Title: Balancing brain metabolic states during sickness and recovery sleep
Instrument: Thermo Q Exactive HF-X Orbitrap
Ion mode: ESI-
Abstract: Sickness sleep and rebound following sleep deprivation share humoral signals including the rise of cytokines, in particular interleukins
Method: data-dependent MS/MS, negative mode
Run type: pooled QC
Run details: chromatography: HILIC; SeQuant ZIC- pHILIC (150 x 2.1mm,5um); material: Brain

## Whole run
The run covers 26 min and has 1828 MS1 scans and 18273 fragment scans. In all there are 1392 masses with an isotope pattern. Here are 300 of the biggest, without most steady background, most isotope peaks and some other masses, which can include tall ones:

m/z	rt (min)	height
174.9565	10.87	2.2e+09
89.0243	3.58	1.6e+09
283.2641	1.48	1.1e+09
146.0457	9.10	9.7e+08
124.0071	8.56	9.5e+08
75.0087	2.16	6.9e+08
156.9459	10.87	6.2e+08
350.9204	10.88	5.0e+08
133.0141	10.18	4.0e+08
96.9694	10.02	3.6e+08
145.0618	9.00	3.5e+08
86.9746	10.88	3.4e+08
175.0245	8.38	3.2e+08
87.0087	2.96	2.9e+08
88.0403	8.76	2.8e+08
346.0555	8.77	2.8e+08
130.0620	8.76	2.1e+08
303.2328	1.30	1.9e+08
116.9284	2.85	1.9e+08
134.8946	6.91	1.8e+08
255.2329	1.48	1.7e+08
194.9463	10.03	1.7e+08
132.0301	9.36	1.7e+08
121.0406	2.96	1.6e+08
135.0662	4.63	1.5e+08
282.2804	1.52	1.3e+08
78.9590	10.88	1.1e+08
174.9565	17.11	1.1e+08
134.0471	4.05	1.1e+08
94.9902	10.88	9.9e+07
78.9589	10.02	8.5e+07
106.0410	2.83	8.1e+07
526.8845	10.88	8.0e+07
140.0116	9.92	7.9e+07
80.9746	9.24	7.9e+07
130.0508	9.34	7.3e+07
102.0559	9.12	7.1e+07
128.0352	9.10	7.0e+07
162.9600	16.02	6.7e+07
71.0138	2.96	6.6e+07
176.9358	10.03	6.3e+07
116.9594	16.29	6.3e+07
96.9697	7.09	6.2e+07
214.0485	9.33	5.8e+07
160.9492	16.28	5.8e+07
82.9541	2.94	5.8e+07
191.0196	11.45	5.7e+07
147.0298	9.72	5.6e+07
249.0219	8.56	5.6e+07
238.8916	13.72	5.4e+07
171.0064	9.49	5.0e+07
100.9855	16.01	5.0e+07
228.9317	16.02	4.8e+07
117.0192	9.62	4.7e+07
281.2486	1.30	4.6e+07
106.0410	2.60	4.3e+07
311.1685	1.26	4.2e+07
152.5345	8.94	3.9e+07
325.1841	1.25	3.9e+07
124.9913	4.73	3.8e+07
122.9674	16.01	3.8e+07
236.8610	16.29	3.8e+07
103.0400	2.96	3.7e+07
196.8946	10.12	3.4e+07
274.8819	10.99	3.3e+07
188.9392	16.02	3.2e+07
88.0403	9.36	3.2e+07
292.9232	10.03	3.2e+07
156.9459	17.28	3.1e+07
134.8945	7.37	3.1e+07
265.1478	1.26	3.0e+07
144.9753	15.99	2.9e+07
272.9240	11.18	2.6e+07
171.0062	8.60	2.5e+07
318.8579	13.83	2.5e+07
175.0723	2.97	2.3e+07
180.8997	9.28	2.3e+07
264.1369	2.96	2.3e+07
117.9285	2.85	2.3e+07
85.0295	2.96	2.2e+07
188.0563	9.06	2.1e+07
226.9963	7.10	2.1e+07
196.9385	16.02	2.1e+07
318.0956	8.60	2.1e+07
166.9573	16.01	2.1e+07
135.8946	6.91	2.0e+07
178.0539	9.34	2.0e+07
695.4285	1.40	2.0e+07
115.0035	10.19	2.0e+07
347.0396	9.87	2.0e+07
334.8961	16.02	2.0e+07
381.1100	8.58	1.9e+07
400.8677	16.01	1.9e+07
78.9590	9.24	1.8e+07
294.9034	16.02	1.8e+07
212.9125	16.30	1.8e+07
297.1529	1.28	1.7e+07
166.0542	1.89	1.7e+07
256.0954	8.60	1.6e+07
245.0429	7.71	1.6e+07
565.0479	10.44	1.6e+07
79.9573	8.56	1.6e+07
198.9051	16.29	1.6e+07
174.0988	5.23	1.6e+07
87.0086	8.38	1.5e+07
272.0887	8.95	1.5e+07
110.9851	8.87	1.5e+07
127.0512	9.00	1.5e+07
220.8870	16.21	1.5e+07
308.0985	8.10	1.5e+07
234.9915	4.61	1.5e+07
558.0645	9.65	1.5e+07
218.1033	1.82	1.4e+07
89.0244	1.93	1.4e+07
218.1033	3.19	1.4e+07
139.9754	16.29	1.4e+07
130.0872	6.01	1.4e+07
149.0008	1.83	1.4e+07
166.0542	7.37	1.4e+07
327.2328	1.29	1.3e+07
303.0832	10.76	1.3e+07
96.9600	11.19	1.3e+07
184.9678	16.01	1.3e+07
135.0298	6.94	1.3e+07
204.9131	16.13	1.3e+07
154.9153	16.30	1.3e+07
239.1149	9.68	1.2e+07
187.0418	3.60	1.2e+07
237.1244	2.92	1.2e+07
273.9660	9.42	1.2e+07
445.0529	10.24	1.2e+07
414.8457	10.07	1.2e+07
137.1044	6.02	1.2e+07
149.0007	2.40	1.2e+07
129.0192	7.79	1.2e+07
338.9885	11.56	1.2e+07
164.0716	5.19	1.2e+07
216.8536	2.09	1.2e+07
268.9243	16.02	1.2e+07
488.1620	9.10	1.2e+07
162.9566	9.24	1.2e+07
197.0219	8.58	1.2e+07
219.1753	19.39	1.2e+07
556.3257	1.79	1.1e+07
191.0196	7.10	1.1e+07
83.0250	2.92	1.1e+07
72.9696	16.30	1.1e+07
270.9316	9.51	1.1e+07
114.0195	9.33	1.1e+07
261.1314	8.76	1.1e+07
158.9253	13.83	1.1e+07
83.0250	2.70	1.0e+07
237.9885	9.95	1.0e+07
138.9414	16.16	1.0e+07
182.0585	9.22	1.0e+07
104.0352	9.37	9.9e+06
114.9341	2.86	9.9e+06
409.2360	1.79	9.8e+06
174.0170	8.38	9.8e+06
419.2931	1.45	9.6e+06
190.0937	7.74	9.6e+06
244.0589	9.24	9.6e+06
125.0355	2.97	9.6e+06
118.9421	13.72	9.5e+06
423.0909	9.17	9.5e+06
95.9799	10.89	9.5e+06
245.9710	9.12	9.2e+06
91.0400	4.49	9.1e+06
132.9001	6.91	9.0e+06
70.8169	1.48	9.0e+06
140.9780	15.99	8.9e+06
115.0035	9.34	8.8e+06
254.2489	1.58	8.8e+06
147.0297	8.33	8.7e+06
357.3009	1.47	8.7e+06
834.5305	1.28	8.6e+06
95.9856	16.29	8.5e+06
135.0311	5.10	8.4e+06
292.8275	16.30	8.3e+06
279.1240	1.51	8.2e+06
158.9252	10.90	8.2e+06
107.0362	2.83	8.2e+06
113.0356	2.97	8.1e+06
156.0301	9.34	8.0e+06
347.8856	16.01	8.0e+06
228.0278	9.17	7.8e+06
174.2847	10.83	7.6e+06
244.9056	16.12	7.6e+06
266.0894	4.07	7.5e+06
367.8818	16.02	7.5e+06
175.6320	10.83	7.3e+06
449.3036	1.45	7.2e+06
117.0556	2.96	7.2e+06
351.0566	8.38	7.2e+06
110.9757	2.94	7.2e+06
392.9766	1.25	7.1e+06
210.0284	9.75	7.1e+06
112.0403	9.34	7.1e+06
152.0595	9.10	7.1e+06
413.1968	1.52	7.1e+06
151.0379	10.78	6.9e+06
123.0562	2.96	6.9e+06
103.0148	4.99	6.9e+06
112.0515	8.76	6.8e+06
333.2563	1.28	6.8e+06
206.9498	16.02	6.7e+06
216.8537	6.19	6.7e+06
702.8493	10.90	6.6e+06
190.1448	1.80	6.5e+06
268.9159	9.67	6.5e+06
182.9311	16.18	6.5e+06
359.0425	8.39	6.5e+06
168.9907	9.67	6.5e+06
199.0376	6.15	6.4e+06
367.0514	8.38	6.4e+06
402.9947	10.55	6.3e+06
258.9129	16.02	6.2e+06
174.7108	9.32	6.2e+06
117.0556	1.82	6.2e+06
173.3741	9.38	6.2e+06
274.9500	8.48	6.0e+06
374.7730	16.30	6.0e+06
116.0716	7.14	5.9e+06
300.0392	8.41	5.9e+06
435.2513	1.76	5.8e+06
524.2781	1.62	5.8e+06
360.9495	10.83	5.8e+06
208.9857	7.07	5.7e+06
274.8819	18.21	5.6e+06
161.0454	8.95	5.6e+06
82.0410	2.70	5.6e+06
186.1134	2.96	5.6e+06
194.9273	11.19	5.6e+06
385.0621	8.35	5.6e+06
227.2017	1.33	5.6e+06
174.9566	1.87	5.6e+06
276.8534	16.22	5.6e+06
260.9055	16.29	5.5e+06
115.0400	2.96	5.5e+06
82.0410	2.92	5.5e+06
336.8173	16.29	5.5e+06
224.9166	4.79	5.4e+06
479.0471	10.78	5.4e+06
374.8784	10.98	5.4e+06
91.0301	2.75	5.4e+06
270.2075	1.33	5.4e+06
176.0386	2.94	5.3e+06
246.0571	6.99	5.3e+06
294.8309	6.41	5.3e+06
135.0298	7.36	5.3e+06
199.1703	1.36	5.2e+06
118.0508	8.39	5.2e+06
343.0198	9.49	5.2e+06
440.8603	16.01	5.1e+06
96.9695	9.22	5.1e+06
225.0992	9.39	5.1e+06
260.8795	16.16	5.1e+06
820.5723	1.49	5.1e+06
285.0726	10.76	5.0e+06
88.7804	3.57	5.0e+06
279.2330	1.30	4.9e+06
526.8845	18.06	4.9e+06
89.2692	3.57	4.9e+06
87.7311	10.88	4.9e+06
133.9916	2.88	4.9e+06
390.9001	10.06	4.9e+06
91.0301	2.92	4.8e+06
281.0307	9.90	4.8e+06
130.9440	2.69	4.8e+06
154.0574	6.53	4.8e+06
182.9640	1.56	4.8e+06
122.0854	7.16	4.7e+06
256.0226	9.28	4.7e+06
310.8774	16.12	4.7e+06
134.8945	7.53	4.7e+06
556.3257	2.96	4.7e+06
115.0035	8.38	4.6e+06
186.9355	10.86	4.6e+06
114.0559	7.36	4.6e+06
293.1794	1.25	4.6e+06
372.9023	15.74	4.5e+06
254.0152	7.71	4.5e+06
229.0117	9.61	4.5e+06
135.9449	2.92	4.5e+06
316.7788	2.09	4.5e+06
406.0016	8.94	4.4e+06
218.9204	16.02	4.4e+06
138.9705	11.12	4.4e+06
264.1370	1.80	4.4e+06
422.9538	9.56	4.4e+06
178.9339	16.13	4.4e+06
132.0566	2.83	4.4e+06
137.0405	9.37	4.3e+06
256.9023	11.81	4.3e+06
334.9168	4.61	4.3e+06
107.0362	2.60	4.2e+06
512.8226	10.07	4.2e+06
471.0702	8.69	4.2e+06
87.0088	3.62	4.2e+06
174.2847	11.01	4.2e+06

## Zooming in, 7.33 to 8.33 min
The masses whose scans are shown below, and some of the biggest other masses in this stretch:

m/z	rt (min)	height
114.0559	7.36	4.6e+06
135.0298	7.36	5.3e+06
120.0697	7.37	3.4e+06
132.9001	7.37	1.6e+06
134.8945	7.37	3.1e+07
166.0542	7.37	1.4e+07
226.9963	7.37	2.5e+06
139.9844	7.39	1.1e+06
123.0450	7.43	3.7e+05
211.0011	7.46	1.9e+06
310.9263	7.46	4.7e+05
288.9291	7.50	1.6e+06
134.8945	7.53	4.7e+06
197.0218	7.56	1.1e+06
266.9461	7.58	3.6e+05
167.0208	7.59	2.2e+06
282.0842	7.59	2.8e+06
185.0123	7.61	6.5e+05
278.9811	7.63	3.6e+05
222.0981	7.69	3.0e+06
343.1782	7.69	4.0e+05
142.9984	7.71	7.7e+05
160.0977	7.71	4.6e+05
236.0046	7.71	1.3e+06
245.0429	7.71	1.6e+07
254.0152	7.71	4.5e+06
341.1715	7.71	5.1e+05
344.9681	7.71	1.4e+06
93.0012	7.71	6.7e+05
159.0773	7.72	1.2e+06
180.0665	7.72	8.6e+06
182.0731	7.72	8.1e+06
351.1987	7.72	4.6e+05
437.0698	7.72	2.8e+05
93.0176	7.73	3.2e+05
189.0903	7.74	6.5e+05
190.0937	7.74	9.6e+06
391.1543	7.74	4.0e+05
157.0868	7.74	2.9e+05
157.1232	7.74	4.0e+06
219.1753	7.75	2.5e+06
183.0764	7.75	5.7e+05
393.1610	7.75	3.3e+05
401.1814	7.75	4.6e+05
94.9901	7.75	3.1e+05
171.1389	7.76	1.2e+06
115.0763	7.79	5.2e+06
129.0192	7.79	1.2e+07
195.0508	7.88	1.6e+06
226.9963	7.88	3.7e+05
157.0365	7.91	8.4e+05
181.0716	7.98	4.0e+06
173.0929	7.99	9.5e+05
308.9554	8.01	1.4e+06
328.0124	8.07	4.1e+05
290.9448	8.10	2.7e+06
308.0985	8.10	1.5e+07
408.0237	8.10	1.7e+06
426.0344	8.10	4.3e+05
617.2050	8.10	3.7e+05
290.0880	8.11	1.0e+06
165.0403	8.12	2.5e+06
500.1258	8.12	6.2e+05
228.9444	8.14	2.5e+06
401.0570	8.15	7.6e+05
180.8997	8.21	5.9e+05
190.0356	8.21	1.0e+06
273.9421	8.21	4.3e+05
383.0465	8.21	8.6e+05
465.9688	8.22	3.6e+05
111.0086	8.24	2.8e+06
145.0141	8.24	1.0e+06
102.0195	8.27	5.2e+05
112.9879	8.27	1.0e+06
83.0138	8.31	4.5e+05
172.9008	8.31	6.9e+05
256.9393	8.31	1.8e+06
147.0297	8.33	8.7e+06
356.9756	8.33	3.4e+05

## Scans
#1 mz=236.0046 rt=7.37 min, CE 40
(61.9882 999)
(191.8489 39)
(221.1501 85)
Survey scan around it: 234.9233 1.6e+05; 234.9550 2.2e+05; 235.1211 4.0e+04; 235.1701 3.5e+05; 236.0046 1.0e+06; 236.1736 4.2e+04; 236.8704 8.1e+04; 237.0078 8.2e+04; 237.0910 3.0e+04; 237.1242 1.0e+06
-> Best ion formula, uncertain: C6H6NO9-. Estimated probability 0.58.

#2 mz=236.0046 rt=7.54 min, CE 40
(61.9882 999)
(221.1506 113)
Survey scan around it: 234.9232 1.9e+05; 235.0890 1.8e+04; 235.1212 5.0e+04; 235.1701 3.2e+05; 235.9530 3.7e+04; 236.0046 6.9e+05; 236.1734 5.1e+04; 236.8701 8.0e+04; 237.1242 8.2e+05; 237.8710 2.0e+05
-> Best ion formula, uncertain: C6H6NO9-. Estimated probability 0.58.

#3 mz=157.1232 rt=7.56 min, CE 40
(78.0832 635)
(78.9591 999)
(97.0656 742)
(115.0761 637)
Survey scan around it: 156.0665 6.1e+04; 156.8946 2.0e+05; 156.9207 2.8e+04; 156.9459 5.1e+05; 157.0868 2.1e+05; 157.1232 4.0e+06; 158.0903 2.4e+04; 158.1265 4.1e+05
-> C9H17O2-; most likely C9H18O2 as [M-H]-. No structure assigned. Much of the strong signal is not assigned to this ion.

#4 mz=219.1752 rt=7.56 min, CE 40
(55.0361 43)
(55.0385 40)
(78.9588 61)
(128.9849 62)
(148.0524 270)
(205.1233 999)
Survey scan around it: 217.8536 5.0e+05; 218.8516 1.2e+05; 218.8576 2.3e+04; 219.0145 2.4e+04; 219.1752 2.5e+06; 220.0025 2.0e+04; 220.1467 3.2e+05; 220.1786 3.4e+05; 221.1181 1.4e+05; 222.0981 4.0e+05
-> Best ion formula, uncertain: C15H23O-. Much of the strong signal is not assigned to this ion.

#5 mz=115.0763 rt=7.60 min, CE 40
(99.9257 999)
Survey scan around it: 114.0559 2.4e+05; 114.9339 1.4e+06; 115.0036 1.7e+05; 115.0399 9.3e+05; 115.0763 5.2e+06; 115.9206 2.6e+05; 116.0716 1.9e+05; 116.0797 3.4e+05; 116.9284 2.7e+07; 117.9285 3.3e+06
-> Ion formula C6H11O2-; adduct and structure open. Possibly formed in the source. Much of the strong signal is not assigned to this ion.

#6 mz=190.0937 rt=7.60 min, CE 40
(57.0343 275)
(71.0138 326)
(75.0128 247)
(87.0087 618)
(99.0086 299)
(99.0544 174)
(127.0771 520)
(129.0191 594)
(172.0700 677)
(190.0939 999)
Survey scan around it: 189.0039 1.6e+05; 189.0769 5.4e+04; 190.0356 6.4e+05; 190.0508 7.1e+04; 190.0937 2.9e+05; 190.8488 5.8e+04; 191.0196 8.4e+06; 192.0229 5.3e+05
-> Not annotated. The spectrum may be mixed.

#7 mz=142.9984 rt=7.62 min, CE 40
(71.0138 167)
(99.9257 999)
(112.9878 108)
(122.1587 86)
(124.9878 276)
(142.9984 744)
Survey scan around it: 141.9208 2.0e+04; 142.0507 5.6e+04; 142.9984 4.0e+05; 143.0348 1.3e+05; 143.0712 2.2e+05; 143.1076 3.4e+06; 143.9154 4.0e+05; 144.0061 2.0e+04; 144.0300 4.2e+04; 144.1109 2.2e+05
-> Ion formula C5H3O5-; adduct and structure open. The spectrum may be mixed.

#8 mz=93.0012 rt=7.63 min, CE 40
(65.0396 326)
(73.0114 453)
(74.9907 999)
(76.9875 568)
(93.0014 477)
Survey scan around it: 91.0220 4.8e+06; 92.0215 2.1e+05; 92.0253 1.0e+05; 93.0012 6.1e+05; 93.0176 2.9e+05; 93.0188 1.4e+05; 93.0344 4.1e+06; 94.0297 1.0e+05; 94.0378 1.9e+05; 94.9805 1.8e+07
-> Best ion formula, uncertain: C2H5O2S-. Another ion of the same compound would help confirm this. The spectrum may be mixed.

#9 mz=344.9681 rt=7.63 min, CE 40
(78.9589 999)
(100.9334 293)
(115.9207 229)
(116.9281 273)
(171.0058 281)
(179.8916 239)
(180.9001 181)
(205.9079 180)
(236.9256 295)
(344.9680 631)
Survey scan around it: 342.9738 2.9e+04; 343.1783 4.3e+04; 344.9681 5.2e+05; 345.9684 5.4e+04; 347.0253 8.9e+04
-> Likely inorganic or metal-containing ion. Estimated probability 0.80.

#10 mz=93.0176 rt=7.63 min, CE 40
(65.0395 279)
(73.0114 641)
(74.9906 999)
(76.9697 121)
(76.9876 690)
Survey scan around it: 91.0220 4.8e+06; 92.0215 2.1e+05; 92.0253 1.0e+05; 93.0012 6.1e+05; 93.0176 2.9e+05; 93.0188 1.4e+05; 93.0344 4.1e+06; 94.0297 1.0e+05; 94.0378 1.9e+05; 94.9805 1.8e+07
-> Mass differences fit HF to 73.0114. The spectrum may be mixed.

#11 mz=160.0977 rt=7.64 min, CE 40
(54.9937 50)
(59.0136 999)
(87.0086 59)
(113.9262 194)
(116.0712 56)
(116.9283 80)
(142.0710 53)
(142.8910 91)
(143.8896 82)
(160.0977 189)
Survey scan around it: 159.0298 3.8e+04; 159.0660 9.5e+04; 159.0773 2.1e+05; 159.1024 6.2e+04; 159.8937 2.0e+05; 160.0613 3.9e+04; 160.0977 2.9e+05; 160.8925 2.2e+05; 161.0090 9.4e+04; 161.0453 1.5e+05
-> C7H14NO3-; most likely C7H15NO3 as [M-H]-. No structure assigned. Estimated probability 0.81. The spectrum may be mixed.
Peak formulas, by exact mass: 59.0136 = C2H3O2- (C5H11NO lost); 87.0086 = C3H3O3- (C4H11N lost); 116.0712 = C5H10NO2- (C2H4O lost); 160.0977 = precursor

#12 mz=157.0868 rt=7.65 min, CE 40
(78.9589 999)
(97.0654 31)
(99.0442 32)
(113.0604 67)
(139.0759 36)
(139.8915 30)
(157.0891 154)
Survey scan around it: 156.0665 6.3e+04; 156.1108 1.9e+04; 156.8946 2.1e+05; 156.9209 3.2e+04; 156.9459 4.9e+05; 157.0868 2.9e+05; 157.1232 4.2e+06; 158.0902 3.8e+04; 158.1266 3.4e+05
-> Likely inorganic or metal-containing ion. Estimated probability 0.80. The spectrum may be mixed.

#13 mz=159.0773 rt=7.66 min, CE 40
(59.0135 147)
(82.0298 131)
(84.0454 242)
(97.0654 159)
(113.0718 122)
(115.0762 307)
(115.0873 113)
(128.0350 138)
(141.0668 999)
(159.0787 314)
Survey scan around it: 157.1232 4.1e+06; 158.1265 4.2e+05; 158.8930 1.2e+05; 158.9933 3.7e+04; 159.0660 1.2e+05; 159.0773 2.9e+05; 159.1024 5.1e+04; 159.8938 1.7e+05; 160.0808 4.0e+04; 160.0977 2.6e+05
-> Ion formula C6H11N2O3-; adduct and structure open. Estimated probability 0.92.
Peak formulas, by exact mass: 59.0135 = C2H3O2- (C4H8N2O lost); 82.0298 = C4H4NO- (C2H7NO2 lost); 84.0454 = C4H6NO- (C2H5NO2 lost); 113.0718 = C5H9N2O- (CH2O2 lost); 115.0873 = C5H11N2O- (CO2 lost); 128.0350 = C5H6NO3- (CH5N lost); 141.0668 = C6H9N2O2- (H2O lost); 159.0787 = precursor

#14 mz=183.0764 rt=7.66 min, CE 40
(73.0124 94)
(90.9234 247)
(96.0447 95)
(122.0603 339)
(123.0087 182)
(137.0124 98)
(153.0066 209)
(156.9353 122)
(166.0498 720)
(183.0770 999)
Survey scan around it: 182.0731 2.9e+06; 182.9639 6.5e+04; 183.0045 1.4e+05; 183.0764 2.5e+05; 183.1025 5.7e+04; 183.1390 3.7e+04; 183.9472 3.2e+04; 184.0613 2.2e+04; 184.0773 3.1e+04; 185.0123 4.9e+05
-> C8H11N2O3-; most likely C8H12N2O3 as [M-H]-. No structure assigned. The spectrum may be mixed.

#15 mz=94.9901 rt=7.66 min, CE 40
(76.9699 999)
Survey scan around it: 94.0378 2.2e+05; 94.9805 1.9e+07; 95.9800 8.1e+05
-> Best ion formula, uncertain: CH4O3P-. Much of the strong signal is not assigned to this ion. The spectrum may be mixed.

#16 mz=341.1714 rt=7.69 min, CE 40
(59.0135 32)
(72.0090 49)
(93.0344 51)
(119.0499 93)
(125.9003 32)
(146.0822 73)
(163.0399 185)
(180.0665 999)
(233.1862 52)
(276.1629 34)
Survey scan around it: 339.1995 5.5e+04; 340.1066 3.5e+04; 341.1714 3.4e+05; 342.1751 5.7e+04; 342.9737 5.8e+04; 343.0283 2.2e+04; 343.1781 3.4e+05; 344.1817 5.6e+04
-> Level 4: C16H26N2O6 | [M-H]-.
Peak formulas, by exact mass: 72.0090 = C2H2NO2-; 93.0344 = C6H5O-; 119.0499 = C8H7O-; 146.0822 = C6H12NO3- (C10H13NO3 lost); 163.0399 = C9H7O3- (C7H18N2O3 lost); 180.0665 = C9H10NO3- (C7H15NO3 lost)

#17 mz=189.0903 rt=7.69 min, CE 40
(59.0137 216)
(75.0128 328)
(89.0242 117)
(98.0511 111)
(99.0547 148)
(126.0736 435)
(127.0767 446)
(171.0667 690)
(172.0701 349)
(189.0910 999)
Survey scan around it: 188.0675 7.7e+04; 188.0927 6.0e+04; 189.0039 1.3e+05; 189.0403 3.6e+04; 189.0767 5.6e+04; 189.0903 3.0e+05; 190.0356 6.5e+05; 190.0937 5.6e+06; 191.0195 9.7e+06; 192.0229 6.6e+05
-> No confident match or formula.

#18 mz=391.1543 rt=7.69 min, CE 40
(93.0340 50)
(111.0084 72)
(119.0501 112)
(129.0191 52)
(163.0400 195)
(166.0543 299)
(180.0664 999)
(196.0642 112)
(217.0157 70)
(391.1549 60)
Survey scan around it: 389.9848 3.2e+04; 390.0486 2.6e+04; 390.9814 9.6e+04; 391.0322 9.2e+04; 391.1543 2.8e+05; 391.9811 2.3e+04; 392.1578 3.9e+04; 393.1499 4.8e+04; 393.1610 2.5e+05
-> Ranked ion formulas (unconfirmed): C16H27N2O7S- 0.67. If right, neutral C16H28N2O7S, [M-H]-. Under C16H27N2O7S-: peaks explained: 196.0642 C6H14NO4S-, 180.0664 C9H10NO3-, 166.0543 C5H12NO3S-, 163.0400 C9H7O3-, 129.0191 C5H5O4-, 119.0501 C8H7O-, 111.0084 C5H3O3-, 93.0340 C6H5O-.

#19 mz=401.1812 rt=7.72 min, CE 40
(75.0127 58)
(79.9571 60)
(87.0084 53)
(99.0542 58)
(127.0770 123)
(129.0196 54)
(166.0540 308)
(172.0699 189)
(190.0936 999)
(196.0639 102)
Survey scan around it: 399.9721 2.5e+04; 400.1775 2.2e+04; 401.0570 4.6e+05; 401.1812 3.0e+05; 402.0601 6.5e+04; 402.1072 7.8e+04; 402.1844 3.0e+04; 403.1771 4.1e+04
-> No confident match or formula. The spectrum may be mixed.

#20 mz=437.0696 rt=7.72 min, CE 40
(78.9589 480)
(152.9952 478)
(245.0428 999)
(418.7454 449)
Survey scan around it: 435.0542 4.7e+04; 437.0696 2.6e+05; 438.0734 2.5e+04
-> Best ion formula, uncertain: C12H22O15P-. Estimated probability 0.52.
Peak formulas, by exact mass: 78.9589 = O3P-; 152.9952 = C3H6O5P-; 245.0428 = C6H14O8P- (C6H8O7 lost)

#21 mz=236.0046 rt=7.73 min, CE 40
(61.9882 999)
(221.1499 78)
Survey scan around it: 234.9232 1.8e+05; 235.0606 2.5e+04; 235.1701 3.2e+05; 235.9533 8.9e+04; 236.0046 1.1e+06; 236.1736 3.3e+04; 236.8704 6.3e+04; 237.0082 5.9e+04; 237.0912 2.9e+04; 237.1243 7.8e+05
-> Best ion formula, uncertain: C6H6NO9-. Estimated probability 0.58.

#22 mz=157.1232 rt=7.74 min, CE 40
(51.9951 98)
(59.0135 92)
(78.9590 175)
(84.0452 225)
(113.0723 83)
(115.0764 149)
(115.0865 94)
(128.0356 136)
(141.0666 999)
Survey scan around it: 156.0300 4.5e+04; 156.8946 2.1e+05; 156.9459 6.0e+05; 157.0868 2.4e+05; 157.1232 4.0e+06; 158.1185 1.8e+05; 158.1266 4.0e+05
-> C9H17O2-; most likely C9H18O2 as [M-H]-. No structure assigned. Much of the strong signal is not assigned to this ion.

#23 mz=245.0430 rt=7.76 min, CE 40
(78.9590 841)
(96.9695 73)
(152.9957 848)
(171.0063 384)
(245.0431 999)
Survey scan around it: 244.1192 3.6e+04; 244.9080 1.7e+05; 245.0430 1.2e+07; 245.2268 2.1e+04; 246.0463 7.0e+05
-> Ion formula C6H14O8P-; adduct and structure open. Estimated probability 1.00.
Peak formulas, by exact mass: 78.9590 = O3P- (C6H14O5 lost); 96.9695 = H2O4P- (C6H12O4 lost); 152.9957 = C3H6O5P- (C3H8O3 lost); 171.0063 = C3H8O6P- (C3H6O2 lost); 245.0431 = precursor

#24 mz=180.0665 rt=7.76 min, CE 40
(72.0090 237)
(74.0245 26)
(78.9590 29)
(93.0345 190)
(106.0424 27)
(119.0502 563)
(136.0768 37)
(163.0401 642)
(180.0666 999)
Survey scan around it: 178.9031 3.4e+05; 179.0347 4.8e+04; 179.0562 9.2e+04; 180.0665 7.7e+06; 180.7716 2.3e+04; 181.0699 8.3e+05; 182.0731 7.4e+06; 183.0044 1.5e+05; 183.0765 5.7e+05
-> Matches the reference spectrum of Tyrosine. Formula C9H11NO3, ion [M-H]-, structure c1(O)ccc(CC(N)C(=O)O)cc1. Could also be 3-Hydroxyphenylalanine (NC(Cc1cccc(O)c1)C(=O)O). Class: Organic acids and derivatives > Carboxylic acids and derivatives.
Peak formulas, by exact mass: 72.0090 = C2H2NO2- (C7H8O lost); 74.0245 = C2H4NO2- (C7H6O lost); 93.0345 = C6H5O- (C3H5NO2 lost); 119.0502 = C8H7O- (CH3NO2 lost); 136.0768 = C8H10NO- (CO2 lost); 163.0401 = C9H7O3- (NH3 lost); 180.0666 = precursor

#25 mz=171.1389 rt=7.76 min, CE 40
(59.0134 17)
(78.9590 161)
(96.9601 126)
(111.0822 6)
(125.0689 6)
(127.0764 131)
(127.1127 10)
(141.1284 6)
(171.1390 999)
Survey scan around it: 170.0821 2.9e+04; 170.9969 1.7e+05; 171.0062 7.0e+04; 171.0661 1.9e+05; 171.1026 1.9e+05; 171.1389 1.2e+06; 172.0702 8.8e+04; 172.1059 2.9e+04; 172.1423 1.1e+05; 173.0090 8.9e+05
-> C10H19O2-; most likely C10H20O2 as [M-H]-. No structure assigned.

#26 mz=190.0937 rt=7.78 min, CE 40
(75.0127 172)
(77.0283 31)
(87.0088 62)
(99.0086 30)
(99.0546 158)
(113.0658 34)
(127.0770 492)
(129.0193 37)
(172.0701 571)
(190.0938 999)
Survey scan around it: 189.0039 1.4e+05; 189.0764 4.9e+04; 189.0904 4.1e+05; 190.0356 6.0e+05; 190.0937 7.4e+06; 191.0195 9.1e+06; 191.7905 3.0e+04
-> Unknown.

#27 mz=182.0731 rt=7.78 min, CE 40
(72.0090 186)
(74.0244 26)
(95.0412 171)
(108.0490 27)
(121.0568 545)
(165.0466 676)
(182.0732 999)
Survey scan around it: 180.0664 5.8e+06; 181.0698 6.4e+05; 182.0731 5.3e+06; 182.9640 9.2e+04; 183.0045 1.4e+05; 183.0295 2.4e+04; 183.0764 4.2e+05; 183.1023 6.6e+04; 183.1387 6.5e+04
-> Best ion formula, uncertain: C9H10NO3-. What was isolated is the M+2 isotope of that ion.

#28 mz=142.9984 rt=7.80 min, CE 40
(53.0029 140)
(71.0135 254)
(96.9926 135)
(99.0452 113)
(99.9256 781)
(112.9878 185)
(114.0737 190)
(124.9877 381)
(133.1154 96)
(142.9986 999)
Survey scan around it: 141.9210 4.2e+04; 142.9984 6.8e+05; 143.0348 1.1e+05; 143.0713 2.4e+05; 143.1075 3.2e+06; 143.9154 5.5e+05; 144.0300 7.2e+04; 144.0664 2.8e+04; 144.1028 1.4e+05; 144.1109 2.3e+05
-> Ion formula C5H3O5-; adduct and structure open. The spectrum may be mixed.

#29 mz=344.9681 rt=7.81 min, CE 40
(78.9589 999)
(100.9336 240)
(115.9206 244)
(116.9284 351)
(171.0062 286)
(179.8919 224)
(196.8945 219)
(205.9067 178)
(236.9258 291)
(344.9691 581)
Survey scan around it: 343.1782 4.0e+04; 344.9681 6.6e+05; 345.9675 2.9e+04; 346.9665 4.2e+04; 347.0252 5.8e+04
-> Likely inorganic or metal-containing ion. Estimated probability 0.80.

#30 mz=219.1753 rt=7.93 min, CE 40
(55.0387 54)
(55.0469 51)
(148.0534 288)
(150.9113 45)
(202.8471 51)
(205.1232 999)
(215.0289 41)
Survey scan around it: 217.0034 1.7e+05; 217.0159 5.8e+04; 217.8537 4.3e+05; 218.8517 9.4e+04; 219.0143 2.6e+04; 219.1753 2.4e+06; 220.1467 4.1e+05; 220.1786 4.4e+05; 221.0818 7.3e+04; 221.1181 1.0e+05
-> Best ion formula, uncertain: C15H23O-. Much of the strong signal is not assigned to this ion.

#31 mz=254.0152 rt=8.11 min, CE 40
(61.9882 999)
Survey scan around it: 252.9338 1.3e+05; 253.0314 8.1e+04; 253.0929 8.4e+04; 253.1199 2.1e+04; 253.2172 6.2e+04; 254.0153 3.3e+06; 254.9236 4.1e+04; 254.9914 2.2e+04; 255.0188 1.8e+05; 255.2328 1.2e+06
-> Best ion formula, uncertain: C6H8NO10-. Another ion of the same compound would help confirm this. Estimated probability 0.81.

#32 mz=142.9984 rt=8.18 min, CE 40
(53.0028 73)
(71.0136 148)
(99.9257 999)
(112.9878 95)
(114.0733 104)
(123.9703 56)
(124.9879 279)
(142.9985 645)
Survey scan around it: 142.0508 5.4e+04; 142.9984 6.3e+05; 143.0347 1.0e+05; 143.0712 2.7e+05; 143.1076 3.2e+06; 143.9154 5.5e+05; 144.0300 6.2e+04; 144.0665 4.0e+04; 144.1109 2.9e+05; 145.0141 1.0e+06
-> Ion formula C5H3O5-; adduct and structure open. The spectrum may be mixed.

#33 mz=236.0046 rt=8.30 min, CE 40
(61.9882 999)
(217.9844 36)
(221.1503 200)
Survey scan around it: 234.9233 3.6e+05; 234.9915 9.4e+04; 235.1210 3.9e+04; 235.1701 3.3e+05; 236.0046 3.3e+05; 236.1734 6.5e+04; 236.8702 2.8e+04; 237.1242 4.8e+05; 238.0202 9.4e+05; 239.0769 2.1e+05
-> Best ion formula, uncertain: C6H6NO9-. Estimated probability 0.58.

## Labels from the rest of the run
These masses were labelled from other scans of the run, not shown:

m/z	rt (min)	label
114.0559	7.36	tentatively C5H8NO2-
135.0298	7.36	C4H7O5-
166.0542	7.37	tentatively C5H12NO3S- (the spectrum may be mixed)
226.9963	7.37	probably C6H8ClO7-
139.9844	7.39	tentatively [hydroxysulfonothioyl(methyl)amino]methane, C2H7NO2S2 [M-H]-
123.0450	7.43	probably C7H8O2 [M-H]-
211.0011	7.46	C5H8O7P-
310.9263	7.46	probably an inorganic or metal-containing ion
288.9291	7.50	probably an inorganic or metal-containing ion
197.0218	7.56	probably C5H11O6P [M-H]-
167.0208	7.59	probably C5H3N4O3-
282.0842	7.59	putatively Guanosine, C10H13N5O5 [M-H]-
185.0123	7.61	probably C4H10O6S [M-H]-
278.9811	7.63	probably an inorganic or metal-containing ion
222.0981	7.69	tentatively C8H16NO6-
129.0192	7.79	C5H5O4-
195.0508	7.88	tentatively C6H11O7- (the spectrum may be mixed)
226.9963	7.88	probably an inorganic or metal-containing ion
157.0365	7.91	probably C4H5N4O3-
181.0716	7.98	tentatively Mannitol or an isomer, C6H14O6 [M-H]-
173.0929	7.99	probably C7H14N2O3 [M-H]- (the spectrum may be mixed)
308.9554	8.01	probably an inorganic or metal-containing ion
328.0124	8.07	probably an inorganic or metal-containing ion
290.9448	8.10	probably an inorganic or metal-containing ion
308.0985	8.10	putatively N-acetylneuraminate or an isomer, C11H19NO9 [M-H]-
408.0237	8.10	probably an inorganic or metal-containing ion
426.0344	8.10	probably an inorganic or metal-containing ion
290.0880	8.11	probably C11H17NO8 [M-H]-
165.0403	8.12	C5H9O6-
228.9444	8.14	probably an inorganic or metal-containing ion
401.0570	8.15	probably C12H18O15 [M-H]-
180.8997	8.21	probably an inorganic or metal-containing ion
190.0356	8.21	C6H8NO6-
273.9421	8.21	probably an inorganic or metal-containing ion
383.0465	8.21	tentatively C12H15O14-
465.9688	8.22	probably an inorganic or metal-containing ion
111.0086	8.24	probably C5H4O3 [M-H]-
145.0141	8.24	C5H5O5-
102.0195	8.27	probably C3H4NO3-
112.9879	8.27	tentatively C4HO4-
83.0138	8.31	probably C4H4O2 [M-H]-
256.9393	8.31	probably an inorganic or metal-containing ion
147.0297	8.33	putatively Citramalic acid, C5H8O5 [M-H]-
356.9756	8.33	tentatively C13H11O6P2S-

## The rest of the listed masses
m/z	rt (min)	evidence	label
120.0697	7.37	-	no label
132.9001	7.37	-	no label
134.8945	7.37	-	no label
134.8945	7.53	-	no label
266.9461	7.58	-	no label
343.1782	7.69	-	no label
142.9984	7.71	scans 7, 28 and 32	probably C5H3O5- (the spectrum may be mixed)
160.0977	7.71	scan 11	probably C7H15NO3 [M-H]- (the spectrum may be mixed)
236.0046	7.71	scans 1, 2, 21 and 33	tentatively C6H6NO9-
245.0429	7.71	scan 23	C6H14O8P-
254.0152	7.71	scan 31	tentatively C6H8NO10-
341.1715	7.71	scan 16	probably C16H26N2O6 [M-H]-
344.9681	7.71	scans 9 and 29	probably an inorganic or metal-containing ion
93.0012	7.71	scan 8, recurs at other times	tentatively C2H5O2S- (the spectrum may be mixed) (perhaps background, or a peak's tail)
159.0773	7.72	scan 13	C6H11N2O3-
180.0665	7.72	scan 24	putatively Tyrosine or an isomer, C9H11NO3 [M-H]-
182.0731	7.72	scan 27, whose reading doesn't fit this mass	no label
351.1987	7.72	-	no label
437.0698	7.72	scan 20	tentatively C12H22O15P-
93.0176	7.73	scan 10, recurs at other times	no label (perhaps background, or a peak's tail)
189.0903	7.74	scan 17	no label
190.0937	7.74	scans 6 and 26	no label
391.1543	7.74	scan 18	no label
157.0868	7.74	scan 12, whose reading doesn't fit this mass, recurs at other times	no label (perhaps background, or a peak's tail)
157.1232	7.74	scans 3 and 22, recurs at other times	probably C9H18O2 [M-H]- (the spectrum may be mixed) (perhaps background, or a peak's tail)
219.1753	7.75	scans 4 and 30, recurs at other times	tentatively C15H23O- (the spectrum may be mixed) (perhaps background, or a peak's tail)
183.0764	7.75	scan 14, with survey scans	probably an isotope peak of 182.0731, and not the ion that its scan alone suggests
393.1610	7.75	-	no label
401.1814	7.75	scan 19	no label
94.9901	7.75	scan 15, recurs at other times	tentatively CH4O3P- (the spectrum may be mixed) (perhaps background, or a peak's tail)
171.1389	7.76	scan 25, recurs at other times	probably C10H20O2 [M-H]- (perhaps background, or a peak's tail)
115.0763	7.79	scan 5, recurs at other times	probably C6H11O2- (the spectrum may be mixed) (perhaps background, or a peak's tail)
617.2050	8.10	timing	probably [2M-H]- of the molecule that gives 308.0985 (putatively N-acetylneuraminate or an isomer)
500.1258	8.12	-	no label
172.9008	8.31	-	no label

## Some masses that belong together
- At 8.10 min, 2 masses probably come from one molecule, putatively N-acetylneuraminate or an isomer (C11H19NO9): 308.0985 [M-H]- and 617.2050 [2M-H]-.